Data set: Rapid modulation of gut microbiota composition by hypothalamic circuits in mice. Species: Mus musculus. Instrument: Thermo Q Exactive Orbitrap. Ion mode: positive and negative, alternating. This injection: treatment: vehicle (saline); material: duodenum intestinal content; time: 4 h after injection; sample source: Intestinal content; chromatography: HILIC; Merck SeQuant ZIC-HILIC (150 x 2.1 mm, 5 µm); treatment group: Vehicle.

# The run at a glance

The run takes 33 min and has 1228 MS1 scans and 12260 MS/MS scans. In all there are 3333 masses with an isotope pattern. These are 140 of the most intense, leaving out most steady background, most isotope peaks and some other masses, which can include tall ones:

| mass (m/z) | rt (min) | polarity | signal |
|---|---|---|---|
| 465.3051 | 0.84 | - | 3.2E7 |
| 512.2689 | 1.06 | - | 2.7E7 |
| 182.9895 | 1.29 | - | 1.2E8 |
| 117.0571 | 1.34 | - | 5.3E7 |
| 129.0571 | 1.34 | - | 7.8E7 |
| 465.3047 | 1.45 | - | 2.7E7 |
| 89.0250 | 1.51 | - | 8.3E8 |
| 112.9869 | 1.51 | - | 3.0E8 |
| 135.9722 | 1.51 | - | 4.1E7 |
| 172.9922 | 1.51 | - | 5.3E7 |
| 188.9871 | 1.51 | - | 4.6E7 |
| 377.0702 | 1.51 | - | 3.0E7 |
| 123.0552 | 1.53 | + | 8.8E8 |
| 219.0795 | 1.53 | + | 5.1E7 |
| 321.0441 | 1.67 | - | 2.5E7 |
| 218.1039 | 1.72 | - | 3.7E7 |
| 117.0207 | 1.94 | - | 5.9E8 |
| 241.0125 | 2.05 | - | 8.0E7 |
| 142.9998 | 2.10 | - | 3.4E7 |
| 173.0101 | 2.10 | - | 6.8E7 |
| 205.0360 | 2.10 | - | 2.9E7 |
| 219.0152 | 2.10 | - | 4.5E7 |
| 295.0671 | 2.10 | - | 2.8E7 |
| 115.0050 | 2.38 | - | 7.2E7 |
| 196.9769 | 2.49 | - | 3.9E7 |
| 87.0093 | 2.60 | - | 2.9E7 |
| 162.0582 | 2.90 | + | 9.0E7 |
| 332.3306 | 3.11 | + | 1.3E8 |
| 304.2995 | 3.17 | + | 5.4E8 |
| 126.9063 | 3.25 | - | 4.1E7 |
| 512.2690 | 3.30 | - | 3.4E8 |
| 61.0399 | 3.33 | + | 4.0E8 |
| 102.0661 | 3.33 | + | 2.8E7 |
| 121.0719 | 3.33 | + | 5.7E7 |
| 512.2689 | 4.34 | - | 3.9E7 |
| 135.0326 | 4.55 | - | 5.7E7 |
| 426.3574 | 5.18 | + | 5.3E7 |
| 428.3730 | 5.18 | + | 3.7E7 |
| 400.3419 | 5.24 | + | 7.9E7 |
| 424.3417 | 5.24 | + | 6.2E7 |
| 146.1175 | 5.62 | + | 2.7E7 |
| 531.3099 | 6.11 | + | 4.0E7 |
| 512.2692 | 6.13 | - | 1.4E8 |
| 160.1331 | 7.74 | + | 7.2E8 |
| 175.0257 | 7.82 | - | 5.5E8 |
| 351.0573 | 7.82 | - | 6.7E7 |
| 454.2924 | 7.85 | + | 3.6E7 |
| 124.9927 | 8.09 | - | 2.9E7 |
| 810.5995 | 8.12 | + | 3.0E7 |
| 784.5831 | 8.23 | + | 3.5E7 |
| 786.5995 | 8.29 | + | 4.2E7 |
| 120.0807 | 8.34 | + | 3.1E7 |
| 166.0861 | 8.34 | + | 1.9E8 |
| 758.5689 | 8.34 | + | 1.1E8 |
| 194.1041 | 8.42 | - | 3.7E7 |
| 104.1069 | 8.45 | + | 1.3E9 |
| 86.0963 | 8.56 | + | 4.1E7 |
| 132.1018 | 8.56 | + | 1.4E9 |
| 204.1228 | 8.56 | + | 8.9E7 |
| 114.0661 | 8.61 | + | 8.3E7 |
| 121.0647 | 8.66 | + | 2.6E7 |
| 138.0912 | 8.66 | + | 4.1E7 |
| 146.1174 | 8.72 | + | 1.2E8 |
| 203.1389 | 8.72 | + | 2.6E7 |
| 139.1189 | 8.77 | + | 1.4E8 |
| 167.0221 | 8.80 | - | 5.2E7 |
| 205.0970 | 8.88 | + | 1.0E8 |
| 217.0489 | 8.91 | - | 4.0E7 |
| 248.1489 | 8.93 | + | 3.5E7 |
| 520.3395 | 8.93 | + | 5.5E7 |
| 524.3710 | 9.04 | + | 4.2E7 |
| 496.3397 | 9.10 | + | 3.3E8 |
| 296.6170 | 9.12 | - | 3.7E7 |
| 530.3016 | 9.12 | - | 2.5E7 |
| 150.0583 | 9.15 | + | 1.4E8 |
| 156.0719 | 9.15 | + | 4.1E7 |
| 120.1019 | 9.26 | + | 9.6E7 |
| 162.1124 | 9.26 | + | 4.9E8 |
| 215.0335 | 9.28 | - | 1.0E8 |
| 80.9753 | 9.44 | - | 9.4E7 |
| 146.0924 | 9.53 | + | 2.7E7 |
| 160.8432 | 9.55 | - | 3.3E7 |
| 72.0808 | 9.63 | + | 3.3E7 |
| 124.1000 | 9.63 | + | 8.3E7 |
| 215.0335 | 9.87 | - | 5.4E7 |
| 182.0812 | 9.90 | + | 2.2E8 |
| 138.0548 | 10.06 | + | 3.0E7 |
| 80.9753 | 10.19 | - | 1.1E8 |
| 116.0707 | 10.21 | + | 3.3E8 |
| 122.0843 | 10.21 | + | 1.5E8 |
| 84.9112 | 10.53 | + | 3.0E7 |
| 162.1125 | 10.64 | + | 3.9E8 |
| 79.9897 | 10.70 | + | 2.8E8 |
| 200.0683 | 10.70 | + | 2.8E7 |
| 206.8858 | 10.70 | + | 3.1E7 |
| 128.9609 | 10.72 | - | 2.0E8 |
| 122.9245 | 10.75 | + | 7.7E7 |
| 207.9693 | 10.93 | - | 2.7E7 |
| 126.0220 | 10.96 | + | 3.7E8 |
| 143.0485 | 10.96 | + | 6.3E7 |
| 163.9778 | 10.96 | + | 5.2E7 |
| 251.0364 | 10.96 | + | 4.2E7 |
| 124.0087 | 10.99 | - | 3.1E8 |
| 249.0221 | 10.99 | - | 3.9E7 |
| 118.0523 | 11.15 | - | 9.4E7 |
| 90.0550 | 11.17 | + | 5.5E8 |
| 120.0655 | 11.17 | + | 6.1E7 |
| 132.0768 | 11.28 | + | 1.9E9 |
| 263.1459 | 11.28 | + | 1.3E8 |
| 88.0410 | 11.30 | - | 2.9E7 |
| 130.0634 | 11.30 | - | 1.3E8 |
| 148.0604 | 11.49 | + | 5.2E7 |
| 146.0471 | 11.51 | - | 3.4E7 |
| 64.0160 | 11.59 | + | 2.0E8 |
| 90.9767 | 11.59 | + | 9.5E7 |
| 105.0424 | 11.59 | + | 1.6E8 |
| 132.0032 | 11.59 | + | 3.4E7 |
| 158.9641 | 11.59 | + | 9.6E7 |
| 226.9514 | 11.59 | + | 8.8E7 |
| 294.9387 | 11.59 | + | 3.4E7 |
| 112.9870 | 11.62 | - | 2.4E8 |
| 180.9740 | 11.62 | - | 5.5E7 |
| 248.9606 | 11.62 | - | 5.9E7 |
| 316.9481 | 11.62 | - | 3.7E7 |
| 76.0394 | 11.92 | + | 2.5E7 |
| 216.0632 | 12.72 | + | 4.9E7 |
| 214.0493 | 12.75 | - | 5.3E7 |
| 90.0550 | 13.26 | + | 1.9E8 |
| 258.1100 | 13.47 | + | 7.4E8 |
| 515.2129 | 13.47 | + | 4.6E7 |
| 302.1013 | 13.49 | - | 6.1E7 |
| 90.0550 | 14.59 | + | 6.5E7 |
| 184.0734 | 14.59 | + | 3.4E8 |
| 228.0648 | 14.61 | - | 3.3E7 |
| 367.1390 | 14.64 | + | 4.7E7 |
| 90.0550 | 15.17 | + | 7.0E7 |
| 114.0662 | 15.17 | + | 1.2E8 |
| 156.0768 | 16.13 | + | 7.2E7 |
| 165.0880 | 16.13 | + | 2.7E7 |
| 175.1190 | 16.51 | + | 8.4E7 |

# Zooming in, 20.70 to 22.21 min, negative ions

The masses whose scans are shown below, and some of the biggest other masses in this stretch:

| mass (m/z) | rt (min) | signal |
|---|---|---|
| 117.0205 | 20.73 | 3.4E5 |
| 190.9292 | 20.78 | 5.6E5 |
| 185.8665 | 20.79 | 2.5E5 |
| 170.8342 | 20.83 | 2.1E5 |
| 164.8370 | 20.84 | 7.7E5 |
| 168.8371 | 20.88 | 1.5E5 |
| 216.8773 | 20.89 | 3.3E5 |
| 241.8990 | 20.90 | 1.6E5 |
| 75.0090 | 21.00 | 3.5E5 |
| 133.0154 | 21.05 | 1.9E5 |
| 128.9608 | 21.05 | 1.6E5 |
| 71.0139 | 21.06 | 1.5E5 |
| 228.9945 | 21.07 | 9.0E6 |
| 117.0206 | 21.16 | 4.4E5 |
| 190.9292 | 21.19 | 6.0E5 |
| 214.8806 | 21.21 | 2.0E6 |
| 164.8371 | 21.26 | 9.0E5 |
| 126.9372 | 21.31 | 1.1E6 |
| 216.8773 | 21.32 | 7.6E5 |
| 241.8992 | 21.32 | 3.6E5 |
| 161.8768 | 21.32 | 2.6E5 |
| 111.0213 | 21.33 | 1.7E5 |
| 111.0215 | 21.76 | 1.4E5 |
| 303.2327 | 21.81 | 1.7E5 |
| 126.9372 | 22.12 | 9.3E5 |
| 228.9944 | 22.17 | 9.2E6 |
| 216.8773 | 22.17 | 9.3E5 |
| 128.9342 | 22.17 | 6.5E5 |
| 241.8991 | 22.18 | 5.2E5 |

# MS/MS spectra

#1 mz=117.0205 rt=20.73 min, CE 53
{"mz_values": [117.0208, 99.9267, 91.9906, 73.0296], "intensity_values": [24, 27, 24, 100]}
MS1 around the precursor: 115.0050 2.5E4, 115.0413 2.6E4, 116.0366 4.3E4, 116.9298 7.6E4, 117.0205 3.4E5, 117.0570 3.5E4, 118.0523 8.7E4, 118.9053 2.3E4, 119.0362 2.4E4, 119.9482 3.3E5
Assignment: Best ion formula, uncertain: C5HN4-. Another ion of the same compound would help confirm this.

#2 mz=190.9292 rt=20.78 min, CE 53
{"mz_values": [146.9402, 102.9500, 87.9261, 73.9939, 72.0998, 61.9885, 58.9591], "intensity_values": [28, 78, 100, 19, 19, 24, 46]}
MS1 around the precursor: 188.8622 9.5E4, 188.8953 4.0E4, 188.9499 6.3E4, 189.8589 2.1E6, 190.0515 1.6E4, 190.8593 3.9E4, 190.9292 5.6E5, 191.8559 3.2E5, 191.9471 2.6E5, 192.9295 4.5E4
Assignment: Reads as inorganic or metal-containing ion. (p = 0.80)

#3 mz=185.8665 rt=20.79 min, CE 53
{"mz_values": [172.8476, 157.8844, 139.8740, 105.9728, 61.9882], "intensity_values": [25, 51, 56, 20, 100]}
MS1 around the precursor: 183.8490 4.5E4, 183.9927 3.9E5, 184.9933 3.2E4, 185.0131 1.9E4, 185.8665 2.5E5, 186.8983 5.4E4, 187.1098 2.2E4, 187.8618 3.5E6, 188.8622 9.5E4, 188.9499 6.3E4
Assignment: Reads as inorganic or metal-containing ion. (p = 0.65)

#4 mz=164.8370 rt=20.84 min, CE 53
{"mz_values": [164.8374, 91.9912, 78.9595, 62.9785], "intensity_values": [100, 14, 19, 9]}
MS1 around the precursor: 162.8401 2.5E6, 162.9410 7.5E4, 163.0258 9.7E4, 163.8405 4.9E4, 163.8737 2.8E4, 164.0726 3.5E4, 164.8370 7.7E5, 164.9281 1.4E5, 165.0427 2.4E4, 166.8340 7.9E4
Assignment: Reads as inorganic or metal-containing ion. (p = 0.80)

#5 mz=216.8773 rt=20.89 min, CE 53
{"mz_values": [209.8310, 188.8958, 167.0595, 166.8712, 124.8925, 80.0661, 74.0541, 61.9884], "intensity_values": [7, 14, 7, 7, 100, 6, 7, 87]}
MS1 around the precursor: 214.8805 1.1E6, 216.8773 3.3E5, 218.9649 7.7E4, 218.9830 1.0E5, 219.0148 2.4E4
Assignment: Reads as inorganic or metal-containing ion. (p = 0.80)

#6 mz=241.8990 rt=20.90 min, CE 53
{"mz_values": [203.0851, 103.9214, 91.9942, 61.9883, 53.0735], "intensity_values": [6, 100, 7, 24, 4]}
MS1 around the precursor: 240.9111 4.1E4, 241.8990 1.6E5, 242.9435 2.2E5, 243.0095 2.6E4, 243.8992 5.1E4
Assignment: Reads as inorganic or metal-containing ion. A better scan would help confirm this. (p = 0.78)

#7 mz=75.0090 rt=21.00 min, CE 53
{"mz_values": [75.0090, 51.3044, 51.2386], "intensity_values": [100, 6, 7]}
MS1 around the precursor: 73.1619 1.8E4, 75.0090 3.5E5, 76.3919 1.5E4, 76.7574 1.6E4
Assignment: Composition C2H3O3-; not identified further. A better scan would help confirm this.

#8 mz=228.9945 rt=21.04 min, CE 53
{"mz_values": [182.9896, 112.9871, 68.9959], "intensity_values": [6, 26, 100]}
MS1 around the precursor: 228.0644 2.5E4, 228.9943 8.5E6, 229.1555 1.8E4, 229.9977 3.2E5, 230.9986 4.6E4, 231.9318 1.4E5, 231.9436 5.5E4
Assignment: Best ion formula, uncertain: C4H3F6O4-. (p = 0.84).
Peak assignments: m/z 68.9959 CF3-; m/z 182.9896 C3HF6O2- loss of CH2O2

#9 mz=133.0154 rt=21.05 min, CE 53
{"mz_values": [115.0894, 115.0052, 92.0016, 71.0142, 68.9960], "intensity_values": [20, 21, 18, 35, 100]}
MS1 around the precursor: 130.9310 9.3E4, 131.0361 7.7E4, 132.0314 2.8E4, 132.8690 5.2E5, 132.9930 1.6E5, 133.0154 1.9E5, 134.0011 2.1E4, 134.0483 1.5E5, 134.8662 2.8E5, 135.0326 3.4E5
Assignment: Fragments with one fitting formula: 71.0142 C3H3O2-. The spectrum may be mixed.

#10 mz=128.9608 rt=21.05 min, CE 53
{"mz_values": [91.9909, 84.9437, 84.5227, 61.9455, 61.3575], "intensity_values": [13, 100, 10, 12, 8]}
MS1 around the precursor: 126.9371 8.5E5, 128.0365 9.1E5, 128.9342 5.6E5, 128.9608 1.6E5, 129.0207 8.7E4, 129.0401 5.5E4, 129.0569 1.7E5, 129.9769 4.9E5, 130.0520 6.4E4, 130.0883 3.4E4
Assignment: Reads as inorganic or metal-containing ion. (p = 0.80) The spectrum may be mixed.

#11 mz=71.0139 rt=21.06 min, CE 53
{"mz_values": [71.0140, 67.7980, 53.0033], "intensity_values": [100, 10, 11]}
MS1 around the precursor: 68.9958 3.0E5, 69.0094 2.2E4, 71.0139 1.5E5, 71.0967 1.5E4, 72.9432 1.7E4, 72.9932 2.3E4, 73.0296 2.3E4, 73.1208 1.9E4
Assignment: Likely formula C3H4O2 ([M-H]-, ion C3H3O2-). A better scan would help confirm this. (p = 0.71).
Ranked candidates for C3H4O2 [M-H]-: Acrylic acid, C=CC(=O)O, p=0.26; Malondialdehyde, O=CCC=O, p=0.05; 2-Hydroxyprop-2-enal, C=C(O)C=O, p=0.03; other, p=0.66
Peak assignments: m/z 53.0033 C3HO- loss of H2O; m/z 71.0140 precursor

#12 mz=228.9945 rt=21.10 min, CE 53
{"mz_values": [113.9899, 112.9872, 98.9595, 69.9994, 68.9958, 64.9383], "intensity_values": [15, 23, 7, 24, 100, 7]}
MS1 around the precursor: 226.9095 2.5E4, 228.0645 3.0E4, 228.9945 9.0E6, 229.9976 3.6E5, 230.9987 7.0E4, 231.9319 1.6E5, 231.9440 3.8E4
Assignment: Best ion formula, uncertain: C4H3F6O4-. A better scan would help confirm this. (p = 0.83).
Peak assignments: m/z 68.9958 CF3-

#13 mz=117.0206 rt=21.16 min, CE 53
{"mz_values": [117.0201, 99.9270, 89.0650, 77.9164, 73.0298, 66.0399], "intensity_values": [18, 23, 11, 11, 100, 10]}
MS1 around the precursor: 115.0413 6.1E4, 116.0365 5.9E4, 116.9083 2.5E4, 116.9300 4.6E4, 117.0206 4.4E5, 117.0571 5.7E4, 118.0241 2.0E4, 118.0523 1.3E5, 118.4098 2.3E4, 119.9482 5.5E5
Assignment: Mass differences fit CO2 to 73.0298. Fragments with one fitting formula: 73.0298 C3H5O2-.

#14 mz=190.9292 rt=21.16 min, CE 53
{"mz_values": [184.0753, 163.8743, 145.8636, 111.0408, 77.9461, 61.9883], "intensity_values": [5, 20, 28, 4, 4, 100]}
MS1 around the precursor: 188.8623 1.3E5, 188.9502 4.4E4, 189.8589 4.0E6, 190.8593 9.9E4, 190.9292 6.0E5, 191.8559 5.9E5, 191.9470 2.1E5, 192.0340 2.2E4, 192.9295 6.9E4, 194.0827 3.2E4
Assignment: Reads as inorganic or metal-containing ion. A better scan would help confirm this. (p = 0.78)

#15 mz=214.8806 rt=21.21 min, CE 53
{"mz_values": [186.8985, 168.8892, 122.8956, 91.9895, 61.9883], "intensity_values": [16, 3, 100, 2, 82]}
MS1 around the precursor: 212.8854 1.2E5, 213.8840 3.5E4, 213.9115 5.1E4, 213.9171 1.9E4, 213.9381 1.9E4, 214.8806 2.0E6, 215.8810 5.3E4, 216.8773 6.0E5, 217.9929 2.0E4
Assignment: Reads as inorganic or metal-containing ion. (p = 0.80)

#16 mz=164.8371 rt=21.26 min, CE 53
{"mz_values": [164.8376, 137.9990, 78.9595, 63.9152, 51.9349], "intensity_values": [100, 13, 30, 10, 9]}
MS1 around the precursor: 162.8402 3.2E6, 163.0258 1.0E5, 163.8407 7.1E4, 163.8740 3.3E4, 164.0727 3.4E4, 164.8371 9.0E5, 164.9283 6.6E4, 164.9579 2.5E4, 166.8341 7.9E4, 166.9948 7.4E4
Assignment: Reads as inorganic or metal-containing ion. (p = 0.65)

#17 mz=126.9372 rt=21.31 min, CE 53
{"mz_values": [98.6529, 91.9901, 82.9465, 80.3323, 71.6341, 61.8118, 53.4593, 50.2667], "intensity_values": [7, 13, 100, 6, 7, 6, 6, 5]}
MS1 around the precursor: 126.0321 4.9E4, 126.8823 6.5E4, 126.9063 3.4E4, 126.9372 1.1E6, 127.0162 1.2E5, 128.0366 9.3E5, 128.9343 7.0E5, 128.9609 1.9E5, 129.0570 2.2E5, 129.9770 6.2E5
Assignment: Reads as inorganic or metal-containing ion. A better scan would help confirm this. (p = 0.78)

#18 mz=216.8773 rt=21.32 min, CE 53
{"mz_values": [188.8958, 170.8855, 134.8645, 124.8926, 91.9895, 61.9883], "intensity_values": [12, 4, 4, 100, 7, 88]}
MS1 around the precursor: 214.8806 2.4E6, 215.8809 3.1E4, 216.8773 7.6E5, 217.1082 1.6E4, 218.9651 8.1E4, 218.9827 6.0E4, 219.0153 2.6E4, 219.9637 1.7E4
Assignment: Reads as inorganic or metal-containing ion. (p = 0.80)

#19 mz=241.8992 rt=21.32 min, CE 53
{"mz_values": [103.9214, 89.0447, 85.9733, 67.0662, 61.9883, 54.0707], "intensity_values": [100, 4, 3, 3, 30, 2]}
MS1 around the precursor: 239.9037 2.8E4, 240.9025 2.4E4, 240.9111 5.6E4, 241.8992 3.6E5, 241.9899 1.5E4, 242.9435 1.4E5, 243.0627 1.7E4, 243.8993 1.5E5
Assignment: Reads as inorganic or metal-containing ion. (p = 0.80)

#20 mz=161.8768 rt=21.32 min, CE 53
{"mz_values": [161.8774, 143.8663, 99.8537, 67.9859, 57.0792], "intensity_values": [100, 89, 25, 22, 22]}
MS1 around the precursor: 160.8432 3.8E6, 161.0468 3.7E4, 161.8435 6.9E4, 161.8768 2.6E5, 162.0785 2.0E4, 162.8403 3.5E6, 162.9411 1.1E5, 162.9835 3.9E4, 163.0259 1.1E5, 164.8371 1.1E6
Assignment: Reads as inorganic or metal-containing ion. (p = 0.65)

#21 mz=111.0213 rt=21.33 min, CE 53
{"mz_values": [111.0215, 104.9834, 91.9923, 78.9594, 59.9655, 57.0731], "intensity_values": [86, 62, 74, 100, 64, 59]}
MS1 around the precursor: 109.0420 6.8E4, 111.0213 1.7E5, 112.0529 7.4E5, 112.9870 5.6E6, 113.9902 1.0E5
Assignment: Reads as inorganic or metal-containing ion. (p = 0.65)

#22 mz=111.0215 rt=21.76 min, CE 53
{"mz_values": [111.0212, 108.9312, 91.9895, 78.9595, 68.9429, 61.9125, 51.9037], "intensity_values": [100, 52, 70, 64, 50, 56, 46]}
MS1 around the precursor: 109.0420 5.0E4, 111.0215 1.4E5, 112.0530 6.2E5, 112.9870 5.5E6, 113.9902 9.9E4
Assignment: Reads as inorganic or metal-containing ion. (p = 0.65)

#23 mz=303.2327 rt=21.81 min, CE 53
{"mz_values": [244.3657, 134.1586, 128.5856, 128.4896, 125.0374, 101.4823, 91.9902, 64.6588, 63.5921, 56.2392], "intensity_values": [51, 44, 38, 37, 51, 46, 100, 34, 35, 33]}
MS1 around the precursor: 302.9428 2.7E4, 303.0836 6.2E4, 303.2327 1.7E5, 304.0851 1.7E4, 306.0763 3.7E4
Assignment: Best ion formula, uncertain: C20H31O2-. Some main peaks are unassigned, so the spectrum may be mixed.

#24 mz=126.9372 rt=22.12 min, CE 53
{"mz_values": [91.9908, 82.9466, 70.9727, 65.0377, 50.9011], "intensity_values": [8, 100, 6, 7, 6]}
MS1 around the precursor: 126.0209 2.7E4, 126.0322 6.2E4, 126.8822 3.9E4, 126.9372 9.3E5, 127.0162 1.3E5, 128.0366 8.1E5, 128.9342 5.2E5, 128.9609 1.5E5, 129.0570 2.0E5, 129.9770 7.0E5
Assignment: Reads as inorganic or metal-containing ion. A better scan would help confirm this. (p = 0.78)

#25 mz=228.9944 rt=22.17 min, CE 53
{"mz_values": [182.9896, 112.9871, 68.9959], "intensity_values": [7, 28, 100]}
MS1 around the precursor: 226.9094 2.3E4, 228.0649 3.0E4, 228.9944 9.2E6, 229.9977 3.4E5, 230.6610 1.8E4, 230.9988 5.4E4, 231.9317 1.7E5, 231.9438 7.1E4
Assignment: Best ion formula, uncertain: C4H3F6O4-. (p = 0.84).
Peak assignments: m/z 68.9959 CF3-; m/z 182.9896 C3HF6O2- loss of CH2O2

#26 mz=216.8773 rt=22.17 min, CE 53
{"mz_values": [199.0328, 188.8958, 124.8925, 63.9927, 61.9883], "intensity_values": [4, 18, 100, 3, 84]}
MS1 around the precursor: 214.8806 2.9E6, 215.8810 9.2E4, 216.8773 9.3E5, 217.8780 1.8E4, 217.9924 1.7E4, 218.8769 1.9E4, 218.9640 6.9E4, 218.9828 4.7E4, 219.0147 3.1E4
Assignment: Reads as inorganic or metal-containing ion. (p = 0.80)

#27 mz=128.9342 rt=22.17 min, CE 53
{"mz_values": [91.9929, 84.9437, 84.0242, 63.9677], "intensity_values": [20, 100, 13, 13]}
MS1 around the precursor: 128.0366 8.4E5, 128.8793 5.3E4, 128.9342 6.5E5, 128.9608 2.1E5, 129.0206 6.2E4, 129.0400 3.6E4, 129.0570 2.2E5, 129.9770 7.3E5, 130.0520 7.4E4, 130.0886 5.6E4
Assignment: Reads as inorganic or metal-containing ion. (p = 0.65)

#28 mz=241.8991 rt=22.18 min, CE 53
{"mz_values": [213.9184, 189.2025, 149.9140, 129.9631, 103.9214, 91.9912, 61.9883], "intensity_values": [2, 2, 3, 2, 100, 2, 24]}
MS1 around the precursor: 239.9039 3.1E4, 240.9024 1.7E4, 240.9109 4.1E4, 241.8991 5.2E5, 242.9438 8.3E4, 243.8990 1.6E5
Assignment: Reads as inorganic or metal-containing ion. (p = 0.80)

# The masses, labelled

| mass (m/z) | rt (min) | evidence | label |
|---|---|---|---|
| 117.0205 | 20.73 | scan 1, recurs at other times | tentatively C5HN4- (perhaps background, or a peak's tail) |
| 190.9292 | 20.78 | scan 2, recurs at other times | probably an inorganic or metal-containing ion (perhaps background, or a peak's tail) |
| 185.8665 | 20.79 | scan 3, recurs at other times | probably an inorganic or metal-containing ion (perhaps background, or a peak's tail) |
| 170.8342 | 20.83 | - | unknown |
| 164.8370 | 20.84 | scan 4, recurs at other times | probably an inorganic or metal-containing ion (perhaps background, or a peak's tail) |
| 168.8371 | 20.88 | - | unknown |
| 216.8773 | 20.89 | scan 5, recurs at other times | probably an inorganic or metal-containing ion (perhaps background, or a peak's tail) |
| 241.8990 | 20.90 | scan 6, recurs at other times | probably an inorganic or metal-containing ion (perhaps background, or a peak's tail) |
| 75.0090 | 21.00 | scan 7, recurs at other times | probably C2H3O3- (perhaps background, or a peak's tail) |
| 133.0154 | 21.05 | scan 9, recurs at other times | unknown (perhaps background, or a peak's tail) |
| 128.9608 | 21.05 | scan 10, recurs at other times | probably an inorganic or metal-containing ion (perhaps background, or a peak's tail) |
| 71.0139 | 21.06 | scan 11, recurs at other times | probably C3H4O2 [M-H]- (perhaps background, or a peak's tail) |
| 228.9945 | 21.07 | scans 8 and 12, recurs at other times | tentatively C4H3F6O4- (perhaps background, or a peak's tail) |
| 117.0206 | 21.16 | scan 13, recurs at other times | unknown (perhaps background, or a peak's tail) |
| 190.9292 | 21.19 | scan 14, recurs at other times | probably an inorganic or metal-containing ion (perhaps background, or a peak's tail) |
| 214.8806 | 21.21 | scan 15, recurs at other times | probably an inorganic or metal-containing ion (perhaps background, or a peak's tail) |
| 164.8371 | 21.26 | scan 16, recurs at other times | probably an inorganic or metal-containing ion (perhaps background, or a peak's tail) |
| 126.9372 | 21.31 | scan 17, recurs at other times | probably an inorganic or metal-containing ion (perhaps background, or a peak's tail) |
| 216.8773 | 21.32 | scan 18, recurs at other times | probably an inorganic or metal-containing ion (perhaps background, or a peak's tail) |
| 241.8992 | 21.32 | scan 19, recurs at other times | probably an inorganic or metal-containing ion (perhaps background, or a peak's tail) |
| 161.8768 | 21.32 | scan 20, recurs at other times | probably an inorganic or metal-containing ion (perhaps background, or a peak's tail) |
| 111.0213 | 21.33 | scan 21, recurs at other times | probably an inorganic or metal-containing ion (perhaps background, or a peak's tail) |
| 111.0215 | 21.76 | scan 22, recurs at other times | probably an inorganic or metal-containing ion (perhaps background, or a peak's tail) |
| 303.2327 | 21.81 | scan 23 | tentatively C20H31O2- (the spectrum may be mixed) |
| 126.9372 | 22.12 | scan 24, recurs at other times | probably an inorganic or metal-containing ion (perhaps background, or a peak's tail) |
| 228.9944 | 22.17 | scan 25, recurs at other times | tentatively C4H3F6O4- (perhaps background, or a peak's tail) |
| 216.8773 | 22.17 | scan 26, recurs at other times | probably an inorganic or metal-containing ion (perhaps background, or a peak's tail) |
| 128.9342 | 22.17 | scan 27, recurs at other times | probably an inorganic or metal-containing ion (perhaps background, or a peak's tail) |
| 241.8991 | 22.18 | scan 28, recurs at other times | probably an inorganic or metal-containing ion (perhaps background, or a peak's tail) |